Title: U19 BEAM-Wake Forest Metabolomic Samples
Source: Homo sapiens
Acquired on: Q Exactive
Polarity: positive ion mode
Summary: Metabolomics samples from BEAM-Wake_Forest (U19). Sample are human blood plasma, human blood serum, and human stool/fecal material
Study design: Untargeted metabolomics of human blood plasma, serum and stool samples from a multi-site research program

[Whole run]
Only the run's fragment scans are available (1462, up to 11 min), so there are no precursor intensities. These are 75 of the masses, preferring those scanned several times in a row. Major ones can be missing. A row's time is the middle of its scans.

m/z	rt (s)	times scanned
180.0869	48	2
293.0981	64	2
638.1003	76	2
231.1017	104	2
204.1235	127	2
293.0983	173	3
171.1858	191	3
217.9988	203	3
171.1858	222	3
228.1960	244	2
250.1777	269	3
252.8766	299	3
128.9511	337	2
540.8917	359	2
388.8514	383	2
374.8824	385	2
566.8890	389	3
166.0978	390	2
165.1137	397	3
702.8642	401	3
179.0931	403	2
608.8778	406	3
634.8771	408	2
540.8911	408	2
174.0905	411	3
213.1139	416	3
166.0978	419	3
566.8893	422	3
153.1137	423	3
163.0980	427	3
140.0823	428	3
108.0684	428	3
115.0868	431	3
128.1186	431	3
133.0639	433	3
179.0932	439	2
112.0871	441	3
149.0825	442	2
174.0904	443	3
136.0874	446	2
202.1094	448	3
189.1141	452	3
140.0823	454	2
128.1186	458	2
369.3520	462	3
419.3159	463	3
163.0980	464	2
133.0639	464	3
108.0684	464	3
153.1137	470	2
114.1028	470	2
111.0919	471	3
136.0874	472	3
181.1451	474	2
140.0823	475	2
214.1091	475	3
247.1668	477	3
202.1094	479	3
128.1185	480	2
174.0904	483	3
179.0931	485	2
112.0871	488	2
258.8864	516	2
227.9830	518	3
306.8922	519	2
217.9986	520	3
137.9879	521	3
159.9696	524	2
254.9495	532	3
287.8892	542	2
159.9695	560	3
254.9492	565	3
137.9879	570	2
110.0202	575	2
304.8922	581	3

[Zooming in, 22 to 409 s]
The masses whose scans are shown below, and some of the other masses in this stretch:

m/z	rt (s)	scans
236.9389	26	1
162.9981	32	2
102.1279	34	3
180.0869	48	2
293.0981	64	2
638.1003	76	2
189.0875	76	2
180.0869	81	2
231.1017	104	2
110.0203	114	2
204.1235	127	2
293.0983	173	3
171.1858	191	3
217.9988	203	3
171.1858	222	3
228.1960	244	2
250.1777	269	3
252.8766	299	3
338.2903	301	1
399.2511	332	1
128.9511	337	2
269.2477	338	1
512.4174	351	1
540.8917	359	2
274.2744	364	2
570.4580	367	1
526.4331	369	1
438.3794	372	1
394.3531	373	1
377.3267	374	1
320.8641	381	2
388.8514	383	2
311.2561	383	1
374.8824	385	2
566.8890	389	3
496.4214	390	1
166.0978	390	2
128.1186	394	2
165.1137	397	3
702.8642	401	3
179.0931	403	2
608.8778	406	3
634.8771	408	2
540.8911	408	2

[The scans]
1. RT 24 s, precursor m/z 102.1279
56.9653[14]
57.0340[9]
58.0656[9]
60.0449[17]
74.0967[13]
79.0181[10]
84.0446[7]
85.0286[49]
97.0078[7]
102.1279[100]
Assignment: Likely formula C6H15N ([M+H]+, ion C6H16N+).

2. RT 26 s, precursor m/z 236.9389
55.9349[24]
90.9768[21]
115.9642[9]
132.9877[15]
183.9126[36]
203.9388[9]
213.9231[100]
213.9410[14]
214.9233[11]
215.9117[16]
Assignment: Reads as inorganic or metal-containing ion.

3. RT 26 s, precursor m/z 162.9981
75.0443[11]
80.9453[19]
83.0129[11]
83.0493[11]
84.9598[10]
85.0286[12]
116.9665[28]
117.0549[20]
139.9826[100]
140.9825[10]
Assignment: Reads as inorganic or metal-containing ion. A better scan would help confirm this.

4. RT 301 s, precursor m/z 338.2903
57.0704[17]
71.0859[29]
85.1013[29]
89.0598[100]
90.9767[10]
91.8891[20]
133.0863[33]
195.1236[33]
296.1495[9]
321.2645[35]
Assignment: Likely formula C17H36O5 ([M+NH4]+, ion C17H40NO5+). Class: Organooxygen compounds.
Structure candidates for C17H36O5 [M+NH4]+, most likely first:
  2-[2-[2-(2-nonoxyethoxy)ethoxy]ethoxy]ethanol, CCCCCCCCCOCCOCCOCCOCCO: 0.29
  2-[2-[2-[2-(7-methyloctoxy)ethoxy]ethoxy]ethoxy]ethanol, CC(C)CCCCCCOCCOCCOCCOCCO: 0.18
  2-[2-[2-[2-(6-methyloctoxy)ethoxy]ethoxy]ethoxy]ethanol, CCC(C)CCCCCOCCOCCOCCOCCO: 0.09
  other: 0.44
Peak assignments:
  m/z 57.0704 C4H9+
  m/z 71.0859 C5H11+
  m/z 85.1013 C6H13+
  m/z 195.1236 C8H19O5+
  m/z 321.2645 C17H37O5+

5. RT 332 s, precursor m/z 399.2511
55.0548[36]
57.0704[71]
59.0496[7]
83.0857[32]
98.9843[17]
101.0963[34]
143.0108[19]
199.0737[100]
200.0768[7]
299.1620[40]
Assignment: Best structure, with high confidence: Tri(butoxyethyl)phosphate, CCCCOCCOP(=O)(OCCOCCCC)OCCOCCCC (C18H39O7P, [M+H]+). Class: Organic phosphoric acids and derivatives.
Structure candidates for C18H39O7P [M+H]+, most likely first:
  Tri(butoxyethyl)phosphate, CCCCOCCOP(=O)(OCCOCCCC)OCCOCCCC: 0.96
  other: 0.04
Peak assignments:
  m/z 55.0548 C4H7+
  m/z 57.0704 C4H9+ (piece *CCCC)
  m/z 59.0496 C3H7O+
  m/z 83.0857 C6H11+
  m/z 98.9843 H4O4P+
  m/z 101.0963 C6H13O+ (piece *CCOCCCC)
  m/z 143.0108 C2H8O5P+
  m/z 199.0737 C6H16O5P+
  m/z 299.1620 C12H28O6P+ (piece *OP(=O)(OCCOCCCC)OCCOCCCC)

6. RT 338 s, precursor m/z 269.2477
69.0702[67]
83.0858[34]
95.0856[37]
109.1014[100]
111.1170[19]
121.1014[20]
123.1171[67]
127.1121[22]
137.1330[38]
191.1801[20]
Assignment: Likely formula C17H32O2 ([M+H]+, ion C17H33O2+).
Structure candidates for C17H32O2 [M+H]+, most likely first:
  CC(O)CC1C(C)(O)CCC2C(C)(C)CCCC21C: 0.16
  other: 0.84
Peak assignments:
  m/z 69.0702 C5H9+
  m/z 83.0858 C6H11+
  m/z 95.0856 C7H11+
  m/z 109.1014 C8H13+
  m/z 111.1170 C8H15+
  m/z 121.1014 C9H13+
  m/z 123.1171 C9H15+
  m/z 127.1121 C8H15O+
  m/z 137.1330 C10H17+
  m/z 191.1801 C14H23+

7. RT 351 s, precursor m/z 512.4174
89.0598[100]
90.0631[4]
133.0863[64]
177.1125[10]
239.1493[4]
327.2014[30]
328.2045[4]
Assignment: Likely formula C26H54O8 ([M+NH4]+, ion C26H58NO8+). Class: Organooxygen compounds.
Peak assignments:
  m/z 89.0598 C4H9O2+
  m/z 133.0863 C6H13O3+
  m/z 177.1125 C8H17O4+
  m/z 327.2014 C14H31O8+

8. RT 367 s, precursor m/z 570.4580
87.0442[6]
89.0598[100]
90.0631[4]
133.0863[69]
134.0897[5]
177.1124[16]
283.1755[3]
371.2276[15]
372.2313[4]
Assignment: Likely formula C29H60O9 ([M+NH4]+, ion C29H64NO9+). Class: Organooxygen compounds.
Structure candidates for C29H60O9 [M+NH4]+, most likely first:
  CCCCCCCCCCCC(C)OCCOCCOCCOCCOCCOCCOCCOCCO: 0.26
  CCCCCCCCCCCCCOCCOCCOCCOCCOCCOCCOCCOCCO: 0.14
  CCCCCCCCCCC(CC)OCCOCCOCCOCCOCCOCCOCCOCCO (in silico): 0.04
  CCCCCCC(CCCCCC)OCCOCCOCCOCCOCCOCCOCCOCCO (in silico): 0.03
  other: 0.53
Peak assignments:
  m/z 87.0442 C4H7O2+
  m/z 89.0598 C4H9O2+
  m/z 133.0863 C6H13O3+
  m/z 177.1124 C8H17O4+
  m/z 371.2276 C16H35O9+

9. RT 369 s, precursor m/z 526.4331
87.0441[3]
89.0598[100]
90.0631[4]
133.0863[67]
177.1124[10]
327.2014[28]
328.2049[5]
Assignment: Likely formula C27H56O8 ([M+NH4]+, ion C27H60NO8+). Class: Organooxygen compounds.
Structure candidates for C27H56O8 [M+NH4]+, most likely first:
  CCCCCCCCCCCCCOCCOCCOCCOCCOCCOCCOCCO: 0.19
  CCCCCCCCCCCC(C)OCCOCCOCCOCCOCCOCCOCCO (in silico): 0.10
  other: 0.71
Peak assignments:
  m/z 327.2014 C14H31O8+

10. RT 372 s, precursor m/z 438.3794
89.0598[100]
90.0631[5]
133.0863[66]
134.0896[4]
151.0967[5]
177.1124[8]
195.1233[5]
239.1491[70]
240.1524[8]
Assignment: Likely formula C23H48O6 ([M+NH4]+, ion C23H52NO6+).
Structure candidates for C23H48O6 [M+NH4]+, most likely first:
  2-[2-[2-[2-(2-tridecoxyethoxy)ethoxy]ethoxy]ethoxy]ethanol, CCCCCCCCCCCCCOCCOCCOCCOCCOCCO: 0.13
  CCCCCCCCCCCC(C)OCCOCCOCCOCCOCCO (in silico): 0.08
  CCCCCCCC(CCCCC)OCCOCCOCCOCCOCCO: 0.03
  other: 0.76
Peak assignments:
  m/z 151.0967 C6H15O4+
  m/z 195.1233 C8H19O5+
  m/z 239.1491 C10H23O6+

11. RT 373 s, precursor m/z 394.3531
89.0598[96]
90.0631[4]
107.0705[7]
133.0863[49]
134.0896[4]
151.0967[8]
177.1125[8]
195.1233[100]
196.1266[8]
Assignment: Likely formula C21H44O5 ([M+NH4]+, ion C21H48NO5+). Class: Organooxygen compounds.
Structure candidates for C21H44O5 [M+NH4]+, most likely first:
  2-[2-[2-(2-tridecoxyethoxy)ethoxy]ethoxy]ethanol, CCCCCCCCCCCCCOCCOCCOCCOCCO: 0.13
  2-[2-[2-(2-tridecan-7-yloxyethoxy)ethoxy]ethoxy]ethanol, CCCCCCC(CCCCCC)OCCOCCOCCOCCO: 0.06
  CCCCCCCCCCCC(C)OCCOCCOCCOCCO (in silico): 0.04
  other: 0.77
Peak assignments:
  m/z 107.0705 C4H11O3+
  m/z 151.0967 C6H15O4+
  m/z 195.1233 C8H19O5+

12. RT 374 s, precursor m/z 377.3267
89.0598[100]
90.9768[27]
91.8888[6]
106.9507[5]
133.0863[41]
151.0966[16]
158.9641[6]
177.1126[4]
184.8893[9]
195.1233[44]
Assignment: Comes out with scan 11, and together they fit one molecule, C21H44O5, as [M+NH4]+ there and [M+H]+ here. The ion is then C21H45O5+.
Structure candidates for C21H44O5 [M+H]+, most likely first:
  2-[2-[2-(2-tridecoxyethoxy)ethoxy]ethoxy]ethanol, CCCCCCCCCCCCCOCCOCCOCCOCCO: 0.46
  2-[2-[2-[2-(11-methyldodecoxy)ethoxy]ethoxy]ethoxy]ethanol, CC(C)CCCCCCCCCCOCCOCCOCCOCCO: 0.03
  other: 0.51
Peak assignments:
  m/z 151.0966 C6H15O4+
  m/z 195.1233 C8H19O5+

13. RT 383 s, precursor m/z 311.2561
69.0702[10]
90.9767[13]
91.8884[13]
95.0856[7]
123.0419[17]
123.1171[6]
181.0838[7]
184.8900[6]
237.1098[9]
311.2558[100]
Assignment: Likely formula C17H36O3 ([M+Na]+, ion C17H36NaO3+). Class: Organooxygen compounds. This ion alone may not settle the call.
Peak assignments:
  m/z 69.0702 C5H9+
  m/z 95.0856 C7H11+
  m/z 123.1171 C9H15+
  m/z 311.2558 C17H36NaO3+ (precursor)

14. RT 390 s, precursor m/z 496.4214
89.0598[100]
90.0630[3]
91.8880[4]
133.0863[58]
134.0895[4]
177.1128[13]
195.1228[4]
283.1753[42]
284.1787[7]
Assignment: Likely formula C26H54O7 ([M+NH4]+, ion C26H58NO7+). Class: Organooxygen compounds.
Peak assignments:
  m/z 283.1753 C12H27O7+

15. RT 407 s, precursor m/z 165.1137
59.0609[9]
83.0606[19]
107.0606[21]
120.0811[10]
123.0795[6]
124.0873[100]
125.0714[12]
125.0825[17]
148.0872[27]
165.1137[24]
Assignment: Ion formula C8H13N4+; adduct and structure open.
Peak assignments:
  m/z 59.0609 C2H7N2+
  m/z 83.0606 C4H7N2+
  m/z 107.0606 C6H7N2+
  m/z 124.0873 C6H10N3+
  m/z 125.0825 C5H9N4+
  m/z 148.0872 C8H10N3+
  m/z 165.1137 C8H13N4+ (precursor)

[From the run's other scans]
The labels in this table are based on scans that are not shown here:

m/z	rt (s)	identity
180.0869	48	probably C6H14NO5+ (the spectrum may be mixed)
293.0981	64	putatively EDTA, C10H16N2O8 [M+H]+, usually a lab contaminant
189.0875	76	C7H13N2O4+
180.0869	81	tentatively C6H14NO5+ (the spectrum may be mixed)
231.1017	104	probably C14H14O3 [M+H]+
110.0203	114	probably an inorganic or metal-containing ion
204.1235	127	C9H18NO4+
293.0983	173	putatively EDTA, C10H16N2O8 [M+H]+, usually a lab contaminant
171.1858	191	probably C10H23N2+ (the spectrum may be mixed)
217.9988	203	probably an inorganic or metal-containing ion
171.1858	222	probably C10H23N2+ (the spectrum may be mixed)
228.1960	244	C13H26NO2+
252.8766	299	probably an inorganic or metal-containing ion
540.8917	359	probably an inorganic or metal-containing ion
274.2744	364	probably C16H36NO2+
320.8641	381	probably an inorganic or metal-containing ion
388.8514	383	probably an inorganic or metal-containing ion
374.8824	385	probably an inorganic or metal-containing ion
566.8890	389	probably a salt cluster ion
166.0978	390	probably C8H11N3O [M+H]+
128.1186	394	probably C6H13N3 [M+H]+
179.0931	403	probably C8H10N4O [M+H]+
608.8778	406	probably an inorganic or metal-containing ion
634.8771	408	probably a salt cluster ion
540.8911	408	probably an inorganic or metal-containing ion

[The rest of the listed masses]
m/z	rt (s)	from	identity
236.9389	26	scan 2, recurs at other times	probably an inorganic or metal-containing ion (perhaps background, or a peak's tail)
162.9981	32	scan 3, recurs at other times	probably an inorganic or metal-containing ion (perhaps background, or a peak's tail)
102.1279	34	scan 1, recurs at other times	probably C6H15N [M+H]+ (perhaps background, or a peak's tail)
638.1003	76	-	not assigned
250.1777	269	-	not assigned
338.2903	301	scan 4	probably C17H36O5 [M+NH4]+
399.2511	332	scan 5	Tri(butoxyethyl)phosphate, C18H39O7P [M+H]+, usually a lab contaminant
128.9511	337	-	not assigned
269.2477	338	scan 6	probably C17H32O2 [M+H]+
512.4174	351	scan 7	probably C26H54O8 [M+NH4]+, in a PEG-type series, so probably a contaminant
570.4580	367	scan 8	probably C29H60O9 [M+NH4]+, in a PEG-type series, so probably a contaminant
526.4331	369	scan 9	probably C27H56O8 [M+NH4]+, in a PEG-type series, so probably a contaminant
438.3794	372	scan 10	probably C23H48O6 [M+NH4]+, in a PEG-type series, so probably a contaminant
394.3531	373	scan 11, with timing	probably [M+NH4]+ of the molecule that gives 377.3267 (C21H44O5)
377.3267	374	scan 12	probably C21H44O5 [M+H]+
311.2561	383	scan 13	probably C17H36O3 [M+Na]+
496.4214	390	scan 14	probably C26H54O7 [M+NH4]+
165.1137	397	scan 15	C8H13N4+
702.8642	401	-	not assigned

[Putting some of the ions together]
- At 374 s, 2 masses probably come from one molecule, C21H44O5: 377.3267 [M+H]+ and 394.3531 [M+NH4]+.